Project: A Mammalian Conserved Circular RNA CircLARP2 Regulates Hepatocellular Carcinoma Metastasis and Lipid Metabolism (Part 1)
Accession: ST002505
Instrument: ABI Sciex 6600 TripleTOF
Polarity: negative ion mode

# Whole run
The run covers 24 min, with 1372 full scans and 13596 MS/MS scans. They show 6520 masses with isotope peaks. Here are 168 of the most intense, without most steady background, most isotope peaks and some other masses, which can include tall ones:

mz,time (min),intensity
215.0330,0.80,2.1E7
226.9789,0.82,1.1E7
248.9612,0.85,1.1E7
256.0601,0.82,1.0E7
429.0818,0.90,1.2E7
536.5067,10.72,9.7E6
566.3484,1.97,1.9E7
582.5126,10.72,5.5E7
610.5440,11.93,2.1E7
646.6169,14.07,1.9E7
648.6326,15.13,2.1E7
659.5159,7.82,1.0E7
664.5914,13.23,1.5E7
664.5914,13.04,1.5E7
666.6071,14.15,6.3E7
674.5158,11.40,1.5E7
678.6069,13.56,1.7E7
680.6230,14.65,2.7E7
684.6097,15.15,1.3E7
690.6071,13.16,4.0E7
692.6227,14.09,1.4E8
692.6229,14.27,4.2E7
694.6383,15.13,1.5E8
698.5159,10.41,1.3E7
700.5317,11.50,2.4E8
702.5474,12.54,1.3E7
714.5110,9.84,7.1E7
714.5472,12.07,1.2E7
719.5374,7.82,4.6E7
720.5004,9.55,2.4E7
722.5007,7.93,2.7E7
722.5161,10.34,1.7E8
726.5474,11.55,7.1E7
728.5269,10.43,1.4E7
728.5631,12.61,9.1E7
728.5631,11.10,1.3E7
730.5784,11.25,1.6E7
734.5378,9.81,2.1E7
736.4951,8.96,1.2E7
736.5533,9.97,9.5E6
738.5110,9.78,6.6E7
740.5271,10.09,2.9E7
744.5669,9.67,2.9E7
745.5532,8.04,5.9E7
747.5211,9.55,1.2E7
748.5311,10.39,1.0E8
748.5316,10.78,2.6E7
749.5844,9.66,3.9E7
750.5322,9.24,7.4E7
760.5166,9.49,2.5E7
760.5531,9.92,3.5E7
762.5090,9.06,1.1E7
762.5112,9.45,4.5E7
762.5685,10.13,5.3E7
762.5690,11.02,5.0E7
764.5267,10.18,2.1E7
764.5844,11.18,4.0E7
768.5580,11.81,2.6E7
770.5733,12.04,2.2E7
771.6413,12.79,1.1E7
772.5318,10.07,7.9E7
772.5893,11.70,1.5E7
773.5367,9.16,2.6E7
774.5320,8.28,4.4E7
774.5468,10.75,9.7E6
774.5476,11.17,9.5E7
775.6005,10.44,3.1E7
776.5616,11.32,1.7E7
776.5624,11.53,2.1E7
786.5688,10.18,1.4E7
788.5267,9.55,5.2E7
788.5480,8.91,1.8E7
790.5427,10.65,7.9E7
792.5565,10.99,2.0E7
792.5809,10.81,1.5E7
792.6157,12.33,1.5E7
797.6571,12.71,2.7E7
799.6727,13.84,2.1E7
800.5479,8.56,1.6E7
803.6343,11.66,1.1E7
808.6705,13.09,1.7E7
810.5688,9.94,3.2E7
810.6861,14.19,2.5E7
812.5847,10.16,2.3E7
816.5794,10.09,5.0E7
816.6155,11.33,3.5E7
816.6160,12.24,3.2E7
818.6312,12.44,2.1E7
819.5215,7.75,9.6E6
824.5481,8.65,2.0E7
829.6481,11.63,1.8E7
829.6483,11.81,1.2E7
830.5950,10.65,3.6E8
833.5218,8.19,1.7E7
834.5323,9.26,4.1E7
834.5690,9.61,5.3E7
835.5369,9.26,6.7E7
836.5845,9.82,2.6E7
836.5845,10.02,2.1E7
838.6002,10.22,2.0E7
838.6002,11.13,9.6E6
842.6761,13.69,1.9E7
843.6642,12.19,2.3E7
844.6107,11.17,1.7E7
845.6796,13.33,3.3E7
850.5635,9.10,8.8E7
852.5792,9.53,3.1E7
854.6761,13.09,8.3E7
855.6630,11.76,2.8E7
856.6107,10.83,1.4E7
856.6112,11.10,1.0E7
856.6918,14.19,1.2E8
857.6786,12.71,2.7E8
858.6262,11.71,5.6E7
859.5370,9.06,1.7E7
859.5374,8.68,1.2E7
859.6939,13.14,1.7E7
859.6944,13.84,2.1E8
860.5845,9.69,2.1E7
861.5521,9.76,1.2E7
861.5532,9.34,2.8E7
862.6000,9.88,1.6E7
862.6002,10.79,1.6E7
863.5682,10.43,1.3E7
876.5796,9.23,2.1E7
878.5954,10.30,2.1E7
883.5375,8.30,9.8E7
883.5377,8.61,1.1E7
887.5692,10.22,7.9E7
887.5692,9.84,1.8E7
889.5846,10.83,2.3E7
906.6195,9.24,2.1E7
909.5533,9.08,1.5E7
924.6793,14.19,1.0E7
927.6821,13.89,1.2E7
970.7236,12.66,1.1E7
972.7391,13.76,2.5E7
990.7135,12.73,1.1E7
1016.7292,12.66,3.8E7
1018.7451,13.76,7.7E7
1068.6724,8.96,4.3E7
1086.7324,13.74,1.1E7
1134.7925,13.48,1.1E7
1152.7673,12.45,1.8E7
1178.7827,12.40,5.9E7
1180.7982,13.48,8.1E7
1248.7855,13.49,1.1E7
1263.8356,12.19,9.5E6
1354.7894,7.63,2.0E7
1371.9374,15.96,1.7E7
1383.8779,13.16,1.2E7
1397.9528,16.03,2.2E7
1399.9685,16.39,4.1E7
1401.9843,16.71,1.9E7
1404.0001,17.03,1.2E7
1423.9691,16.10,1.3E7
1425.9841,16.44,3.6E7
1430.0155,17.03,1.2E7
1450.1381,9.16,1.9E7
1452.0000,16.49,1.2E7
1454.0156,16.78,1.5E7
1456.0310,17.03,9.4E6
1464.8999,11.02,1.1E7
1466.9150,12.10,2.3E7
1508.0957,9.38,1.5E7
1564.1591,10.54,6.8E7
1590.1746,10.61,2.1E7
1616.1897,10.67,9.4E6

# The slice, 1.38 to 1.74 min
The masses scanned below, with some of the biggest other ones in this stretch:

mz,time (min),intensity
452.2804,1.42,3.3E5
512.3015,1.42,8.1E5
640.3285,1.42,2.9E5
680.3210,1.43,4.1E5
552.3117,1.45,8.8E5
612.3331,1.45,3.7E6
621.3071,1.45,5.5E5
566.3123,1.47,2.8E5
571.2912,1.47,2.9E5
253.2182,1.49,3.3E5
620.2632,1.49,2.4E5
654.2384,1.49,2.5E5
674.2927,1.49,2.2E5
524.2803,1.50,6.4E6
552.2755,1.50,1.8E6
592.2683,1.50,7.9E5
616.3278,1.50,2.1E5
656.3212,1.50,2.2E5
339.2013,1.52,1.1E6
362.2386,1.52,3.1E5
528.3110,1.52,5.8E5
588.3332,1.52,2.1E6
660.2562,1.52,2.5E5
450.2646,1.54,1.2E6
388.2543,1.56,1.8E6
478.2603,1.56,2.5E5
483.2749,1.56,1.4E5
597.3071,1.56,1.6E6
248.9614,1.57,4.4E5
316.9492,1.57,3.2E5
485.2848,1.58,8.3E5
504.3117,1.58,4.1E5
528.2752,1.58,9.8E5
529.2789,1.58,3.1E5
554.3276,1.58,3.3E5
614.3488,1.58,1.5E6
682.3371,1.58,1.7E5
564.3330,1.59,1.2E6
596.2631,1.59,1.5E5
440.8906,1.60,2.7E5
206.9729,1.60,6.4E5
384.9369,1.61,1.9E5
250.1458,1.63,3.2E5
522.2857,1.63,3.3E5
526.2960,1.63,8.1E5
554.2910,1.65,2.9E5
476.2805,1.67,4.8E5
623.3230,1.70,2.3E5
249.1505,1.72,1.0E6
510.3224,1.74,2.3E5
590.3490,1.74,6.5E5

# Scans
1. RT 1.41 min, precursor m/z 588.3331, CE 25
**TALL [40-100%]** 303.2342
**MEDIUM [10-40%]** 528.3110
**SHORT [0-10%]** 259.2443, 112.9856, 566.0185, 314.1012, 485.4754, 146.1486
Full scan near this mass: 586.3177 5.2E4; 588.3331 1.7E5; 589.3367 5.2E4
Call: Fragments are those of a lysophosphatidylcholine. Mass fits LPC 20:4, C28H50NO7P, as [M+HCOO]-. Double-bond position and branching are not determined.
Peak assignments: 259.2443 C19H31- | 303.2342 C20H31O2- | 314.1012 C10H21NO8P- | 528.3110 C27H47NO7P-

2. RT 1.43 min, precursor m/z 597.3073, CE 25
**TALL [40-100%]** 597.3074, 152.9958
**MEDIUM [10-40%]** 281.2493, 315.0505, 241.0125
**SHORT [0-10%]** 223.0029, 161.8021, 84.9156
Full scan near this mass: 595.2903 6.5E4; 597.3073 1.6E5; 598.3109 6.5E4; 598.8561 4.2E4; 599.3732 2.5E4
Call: Fragments are those of a lysophosphatidylinositol. Mass fits LPI 18:1, C27H51O12P, as [M-H]-.
Peak assignments: 152.9958 C3H6O5P- | 223.0029 C6H8O7P- | 241.0125 C6H10O8P- | 281.2493 C18H33O2- | 315.0505 C9H16O10P- | 597.3074 C27H50O12P- (precursor)

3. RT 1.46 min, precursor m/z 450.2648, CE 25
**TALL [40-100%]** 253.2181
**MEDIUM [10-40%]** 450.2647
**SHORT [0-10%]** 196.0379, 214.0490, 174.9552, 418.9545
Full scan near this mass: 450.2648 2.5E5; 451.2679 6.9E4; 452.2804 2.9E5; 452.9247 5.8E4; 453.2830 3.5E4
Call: LPE 16:1, C21H42NO7P, [M-H]-; lysophosphatidylethanolamine by its class-specific fragments.
Peak assignments: 253.2181 C16H29O2- | 450.2647 C21H41NO7P- (precursor)

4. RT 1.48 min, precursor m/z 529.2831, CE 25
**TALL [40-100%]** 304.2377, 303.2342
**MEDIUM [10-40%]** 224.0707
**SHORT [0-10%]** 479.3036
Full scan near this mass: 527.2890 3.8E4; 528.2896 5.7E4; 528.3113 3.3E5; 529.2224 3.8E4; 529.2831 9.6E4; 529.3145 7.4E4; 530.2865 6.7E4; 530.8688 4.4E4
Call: Tentative composition C30H41O8-. A better scan would help confirm this. Much of the strong signal is not assigned to this ion. The spectrum may be mixed.

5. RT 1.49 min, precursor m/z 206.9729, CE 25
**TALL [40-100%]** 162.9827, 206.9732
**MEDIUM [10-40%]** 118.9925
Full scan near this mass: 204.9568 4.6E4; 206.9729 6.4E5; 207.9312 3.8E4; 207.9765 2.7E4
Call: Reads as inorganic or metal-containing ion. A better scan would help confirm this. Confidence 0.78.

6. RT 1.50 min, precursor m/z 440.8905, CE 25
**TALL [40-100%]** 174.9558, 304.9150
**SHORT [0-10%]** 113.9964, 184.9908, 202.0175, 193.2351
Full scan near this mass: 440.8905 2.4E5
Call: Reads as inorganic or metal-containing ion. Confidence 0.65.

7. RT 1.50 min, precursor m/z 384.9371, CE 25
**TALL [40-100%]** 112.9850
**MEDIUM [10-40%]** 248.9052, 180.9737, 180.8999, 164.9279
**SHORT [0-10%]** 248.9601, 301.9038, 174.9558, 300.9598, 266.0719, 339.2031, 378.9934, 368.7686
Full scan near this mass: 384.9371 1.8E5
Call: Reads as inorganic or metal-containing ion. Confidence 0.80.

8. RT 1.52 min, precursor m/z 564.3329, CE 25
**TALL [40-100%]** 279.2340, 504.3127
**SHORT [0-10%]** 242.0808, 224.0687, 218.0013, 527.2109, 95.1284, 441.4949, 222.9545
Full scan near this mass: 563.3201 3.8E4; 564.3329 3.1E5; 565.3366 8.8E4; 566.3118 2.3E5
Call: Lipid: LPC 18:2 (C26H50NO7P, [M+HCOO]-). Double-bond position and branching are not determined.
Peak assignments: 242.0808 C7H17NO6P- | 279.2340 C18H31O2- | 504.3127 C25H47NO7P-

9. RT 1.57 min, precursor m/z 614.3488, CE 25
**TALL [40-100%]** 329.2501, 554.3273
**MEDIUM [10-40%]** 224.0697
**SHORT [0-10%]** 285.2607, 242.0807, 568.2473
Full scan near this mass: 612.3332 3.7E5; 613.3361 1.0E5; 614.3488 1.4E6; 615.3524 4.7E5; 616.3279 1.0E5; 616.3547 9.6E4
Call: LPC 22:5, C30H52NO7P, [M+HCOO]-; lysophosphatidylcholine by its class-specific fragments. Double-bond position and branching are not determined.
Peak assignments: 224.0697 C7H15NO5P- | 242.0807 C7H17NO6P- | 285.2607 C21H33- | 329.2501 C22H33O2- | 554.3273 C29H49NO7P-

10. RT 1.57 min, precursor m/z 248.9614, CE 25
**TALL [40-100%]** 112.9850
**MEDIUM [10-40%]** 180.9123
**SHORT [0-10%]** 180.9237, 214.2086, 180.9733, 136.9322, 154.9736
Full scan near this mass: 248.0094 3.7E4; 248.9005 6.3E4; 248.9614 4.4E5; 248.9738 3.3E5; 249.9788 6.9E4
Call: Ion formula C10H2O6P-; adduct and structure open. May be an in-source fragment.

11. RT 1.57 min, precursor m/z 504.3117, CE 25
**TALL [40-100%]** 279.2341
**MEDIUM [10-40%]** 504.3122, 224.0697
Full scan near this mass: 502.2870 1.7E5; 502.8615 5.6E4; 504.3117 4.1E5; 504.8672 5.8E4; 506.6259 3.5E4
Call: Appears at about the same time as scan 8, which has this ion among its fragments, so it may be a piece broken off in the ion source. From this scan alone: Likely formula C25H48NO7P ([M-H]-, ion C25H47NO7P-). Confidence 0.99. Class: Glycerophospholipids.
Peak assignments: 224.0697 C7H15NO5P- | 279.2341 C18H31O2- | 504.3122 C25H47NO7P- (precursor)
Chance of each structure for C25H48NO7P [M-H]-: CCCCCC=CCC=CCCCCCCCC(=O)OCC(O)COP(=O)(O)OCCN(C)C (in silico) (0.13) | CCCCCC=CCC=CCCCCCCCC(=O)OC(CO)COP(=O)(O)OCCN(C)C (0.13) | none of these (0.74)

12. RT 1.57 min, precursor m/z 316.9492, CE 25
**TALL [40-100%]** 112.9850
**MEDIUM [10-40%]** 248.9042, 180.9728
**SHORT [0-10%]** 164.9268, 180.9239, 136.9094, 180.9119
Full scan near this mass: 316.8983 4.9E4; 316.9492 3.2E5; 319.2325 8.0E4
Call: Reads as inorganic or metal-containing ion. Confidence 0.80.

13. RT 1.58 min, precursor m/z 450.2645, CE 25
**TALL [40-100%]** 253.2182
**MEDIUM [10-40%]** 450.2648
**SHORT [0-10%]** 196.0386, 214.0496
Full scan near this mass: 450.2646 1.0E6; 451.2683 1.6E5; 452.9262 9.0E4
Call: Level 3: LPE 16:1 | C21H42NO7P | [M-H]-. Double-bond position and branching are not determined.
Peak assignments: 196.0386 C5H11NO5P- | 253.2182 C16H29O2- | 450.2648 C21H41NO7P- (precursor)

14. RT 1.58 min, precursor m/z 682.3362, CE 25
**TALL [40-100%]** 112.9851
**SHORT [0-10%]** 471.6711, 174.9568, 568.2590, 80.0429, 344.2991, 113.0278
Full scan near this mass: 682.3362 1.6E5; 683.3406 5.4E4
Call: Comes out with scan 9, and the two masses fit one molecule, C30H52NO7P, as [M+HCOO]- there and [M+HCOO+HCOONa]- here. That would make the ion C32H54NNaO11P-.
Peak assignments: 112.9851 C2H2NaO4-

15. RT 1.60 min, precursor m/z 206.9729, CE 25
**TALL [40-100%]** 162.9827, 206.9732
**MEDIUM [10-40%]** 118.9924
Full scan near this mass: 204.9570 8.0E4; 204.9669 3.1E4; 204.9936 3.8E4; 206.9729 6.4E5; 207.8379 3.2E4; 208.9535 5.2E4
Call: Tentative composition C4F5O4-. Confidence 0.50.
Peak assignments: 118.9924 C2F5- | 162.9827 C3F5O2- | 206.9732 C4F5O4- (precursor)
Chance of each structure for C4HF5O4 [M-H]-: 2,2,3,3-tetrafluoro-4-fluorooxy-4-oxobutanoic acid, O=C(O)C(F)(F)C(F)(F)C(=O)OF (0.06) | O=C(O)OC(=O)C(F)(F)C(F)(F)F (in silico) (0.05) | none of these (0.89)

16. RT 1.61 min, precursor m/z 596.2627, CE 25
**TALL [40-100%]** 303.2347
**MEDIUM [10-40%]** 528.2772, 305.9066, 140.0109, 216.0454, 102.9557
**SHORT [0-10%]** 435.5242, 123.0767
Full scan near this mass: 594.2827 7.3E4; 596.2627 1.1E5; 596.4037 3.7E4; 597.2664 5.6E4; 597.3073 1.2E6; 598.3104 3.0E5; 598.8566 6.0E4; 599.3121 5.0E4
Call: Tentative composition C27H44NNaO10P-. Another ion of the same compound would help confirm this. Confidence 0.60.
Peak assignments: 303.2347 C20H31O2-

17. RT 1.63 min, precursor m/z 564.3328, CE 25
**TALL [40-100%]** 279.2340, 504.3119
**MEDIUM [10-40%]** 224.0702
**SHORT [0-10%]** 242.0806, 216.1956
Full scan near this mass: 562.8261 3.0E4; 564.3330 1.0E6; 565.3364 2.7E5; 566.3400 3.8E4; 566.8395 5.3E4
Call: Fragments are those of a lysophosphatidylcholine. Mass fits LPC 18:2, C26H50NO7P, as [M+HCOO]-.
Peak assignments: 224.0702 C7H15NO5P- | 279.2340 C18H31O2- | 504.3119 C25H47NO7P-

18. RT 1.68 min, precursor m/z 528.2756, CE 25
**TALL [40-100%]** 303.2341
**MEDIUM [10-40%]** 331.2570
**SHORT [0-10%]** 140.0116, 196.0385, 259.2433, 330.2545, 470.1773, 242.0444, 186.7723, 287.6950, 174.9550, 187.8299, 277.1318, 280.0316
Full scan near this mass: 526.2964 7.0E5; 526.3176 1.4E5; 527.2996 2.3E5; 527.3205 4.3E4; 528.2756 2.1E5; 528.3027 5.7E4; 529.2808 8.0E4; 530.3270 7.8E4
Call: Likely formula C26H44NO8P ([M-H]-, ion C26H43NO8P-). Confidence 0.83. Class: Glycerophospholipids.
Peak assignments: 140.0116 C2H7NO4P- | 196.0385 C5H11NO5P- | 242.0444 C6H13NO7P- | 259.2433 C19H31- | 303.2341 C20H31O2-
Chance of each structure for C26H44NO8P [M-H]-: CCCCCC=CCC=CCC=CCC=CCCCC(=O)OC(COC=O)COP(=O)(O)OCCN (in silico) (0.12) | CCCCCC=CCC=CCC=CCC=CCCCC(=O)OCC(COP(=O)(O)OCCN)OC=O (in silico) (0.06) | none of these (0.82)

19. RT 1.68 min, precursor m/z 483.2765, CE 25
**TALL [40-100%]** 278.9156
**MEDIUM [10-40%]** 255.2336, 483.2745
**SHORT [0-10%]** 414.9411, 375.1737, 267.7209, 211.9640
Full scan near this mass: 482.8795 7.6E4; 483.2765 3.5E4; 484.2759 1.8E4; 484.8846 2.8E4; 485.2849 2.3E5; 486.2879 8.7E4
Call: Tentative composition C22H44O9P-. A better scan would help confirm this. Much of the strong signal is not assigned to this ion. The spectrum may be mixed.

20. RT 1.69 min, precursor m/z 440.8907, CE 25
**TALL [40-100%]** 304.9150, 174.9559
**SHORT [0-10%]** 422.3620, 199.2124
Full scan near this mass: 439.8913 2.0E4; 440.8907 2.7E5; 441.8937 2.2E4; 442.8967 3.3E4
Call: Reads as inorganic or metal-containing ion. Confidence 0.65.

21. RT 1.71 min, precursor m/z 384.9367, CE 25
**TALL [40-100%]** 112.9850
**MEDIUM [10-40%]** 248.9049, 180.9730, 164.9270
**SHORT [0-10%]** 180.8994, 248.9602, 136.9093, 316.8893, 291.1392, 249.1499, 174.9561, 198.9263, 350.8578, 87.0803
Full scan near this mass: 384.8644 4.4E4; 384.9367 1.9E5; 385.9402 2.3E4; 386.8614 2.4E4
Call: Reads as inorganic or metal-containing ion. Confidence 0.80.

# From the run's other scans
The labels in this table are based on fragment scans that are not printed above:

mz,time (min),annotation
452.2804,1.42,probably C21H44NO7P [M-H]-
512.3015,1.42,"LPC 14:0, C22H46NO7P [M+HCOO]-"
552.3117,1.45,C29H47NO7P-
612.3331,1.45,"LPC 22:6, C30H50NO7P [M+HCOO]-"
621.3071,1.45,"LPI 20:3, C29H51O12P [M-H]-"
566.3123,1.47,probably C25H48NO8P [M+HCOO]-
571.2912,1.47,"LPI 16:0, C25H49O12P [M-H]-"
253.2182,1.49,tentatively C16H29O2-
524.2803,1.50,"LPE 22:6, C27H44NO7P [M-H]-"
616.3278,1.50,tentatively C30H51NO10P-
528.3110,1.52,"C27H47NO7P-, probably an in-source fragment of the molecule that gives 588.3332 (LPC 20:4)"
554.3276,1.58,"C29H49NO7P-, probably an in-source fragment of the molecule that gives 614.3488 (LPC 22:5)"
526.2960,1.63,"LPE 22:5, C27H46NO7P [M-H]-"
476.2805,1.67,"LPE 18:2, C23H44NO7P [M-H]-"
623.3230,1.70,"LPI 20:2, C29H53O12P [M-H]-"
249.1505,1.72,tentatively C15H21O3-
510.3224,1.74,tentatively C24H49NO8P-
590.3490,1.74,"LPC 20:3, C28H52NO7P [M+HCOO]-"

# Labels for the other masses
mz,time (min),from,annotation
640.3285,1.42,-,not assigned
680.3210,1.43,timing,probably [M+HCOO+HCOONa]- of the molecule that gives 612.3331 (LPC 22:6)
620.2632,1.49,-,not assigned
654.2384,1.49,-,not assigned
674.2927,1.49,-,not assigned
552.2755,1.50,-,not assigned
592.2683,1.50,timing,probably [M-H+HCOONa]- of the molecule that gives 524.2803 (LPE 22:6)
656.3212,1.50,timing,probably [M+HCOO+HCOONa]- of the molecule that gives 588.3332 (LPC 20:4)
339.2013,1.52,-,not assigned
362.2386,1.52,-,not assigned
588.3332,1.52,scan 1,"LPC 20:4, C28H50NO7P [M+HCOO]-"
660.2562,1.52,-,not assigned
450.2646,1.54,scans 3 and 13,"LPE 16:1, C21H42NO7P [M-H]-"
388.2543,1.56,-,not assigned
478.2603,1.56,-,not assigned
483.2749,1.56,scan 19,tentatively C22H44O9P- (the spectrum may be mixed)
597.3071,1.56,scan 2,"LPI 18:1, C27H51O12P [M-H]-"
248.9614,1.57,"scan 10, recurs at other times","probably C10H2O6P- (perhaps background, or a peak's tail)"
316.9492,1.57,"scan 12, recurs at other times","probably an inorganic or metal-containing ion (perhaps background, or a peak's tail)"
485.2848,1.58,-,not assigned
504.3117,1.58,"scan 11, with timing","C25H47NO7P-, probably an in-source fragment of the molecule that gives 564.3330 (LPC 18:2)"
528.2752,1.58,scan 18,probably C26H44NO8P [M-H]-
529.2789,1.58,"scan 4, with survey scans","probably an isotope peak of 528.2752, and not the ion that its scan alone suggests"
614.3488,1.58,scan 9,"LPC 22:5, C30H52NO7P [M+HCOO]-"
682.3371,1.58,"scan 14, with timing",probably [M+HCOO+HCOONa]- of the molecule that gives 614.3488 (LPC 22:5)
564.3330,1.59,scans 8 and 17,"LPC 18:2, C26H50NO7P [M+HCOO]-"
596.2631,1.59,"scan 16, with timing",probably [M-H+HCOONa]- of the molecule that gives 528.2752 (C26H44NO8P)
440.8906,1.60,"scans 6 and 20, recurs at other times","probably an inorganic or metal-containing ion (perhaps background, or a peak's tail)"
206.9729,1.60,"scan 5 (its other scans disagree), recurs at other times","probably an inorganic or metal-containing ion (perhaps background, or a peak's tail)"
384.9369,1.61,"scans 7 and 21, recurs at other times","probably an inorganic or metal-containing ion (perhaps background, or a peak's tail)"
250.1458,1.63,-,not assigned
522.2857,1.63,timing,probably [M+HCOO]- of the molecule that gives 476.2805 (LPE 18:2)
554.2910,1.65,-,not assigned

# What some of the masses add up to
- At 1.45 min, 2 masses probably come from one molecule, LPC 22:6 (C30H50NO7P): 612.3331 [M+HCOO]- and 680.3210 [M+HCOO+HCOONa]-.
- At 1.50 min, 2 masses probably come from one molecule, LPE 22:6 (C27H44NO7P): 524.2803 [M-H]- and 592.2683 [M-H+HCOONa]-.
- At 1.52 min, 3 masses probably come from one molecule, LPC 20:4 (C28H50NO7P): 588.3332 [M+HCOO]-, 656.3212 [M+HCOO+HCOONa]- and 528.3110 fragment.
- At 1.58 min, 3 masses probably come from one molecule, LPC 22:5 (C30H52NO7P): 614.3488 [M+HCOO]-, 682.3371 [M+HCOO+HCOONa]- and 554.3276 fragment.
- At 1.58 min, 2 masses probably come from one molecule, C26H44NO8P: 528.2752 [M-H]- and 596.2631 [M-H+HCOONa]-.
- At 1.59 min, 2 masses probably come from one molecule, LPC 18:2 (C26H50NO7P): 564.3330 [M+HCOO]- and 504.3117 fragment.
- At 1.67 min, 2 masses probably come from one molecule, LPE 18:2 (C23H44NO7P): 476.2805 [M-H]- and 522.2857 [M+HCOO]-.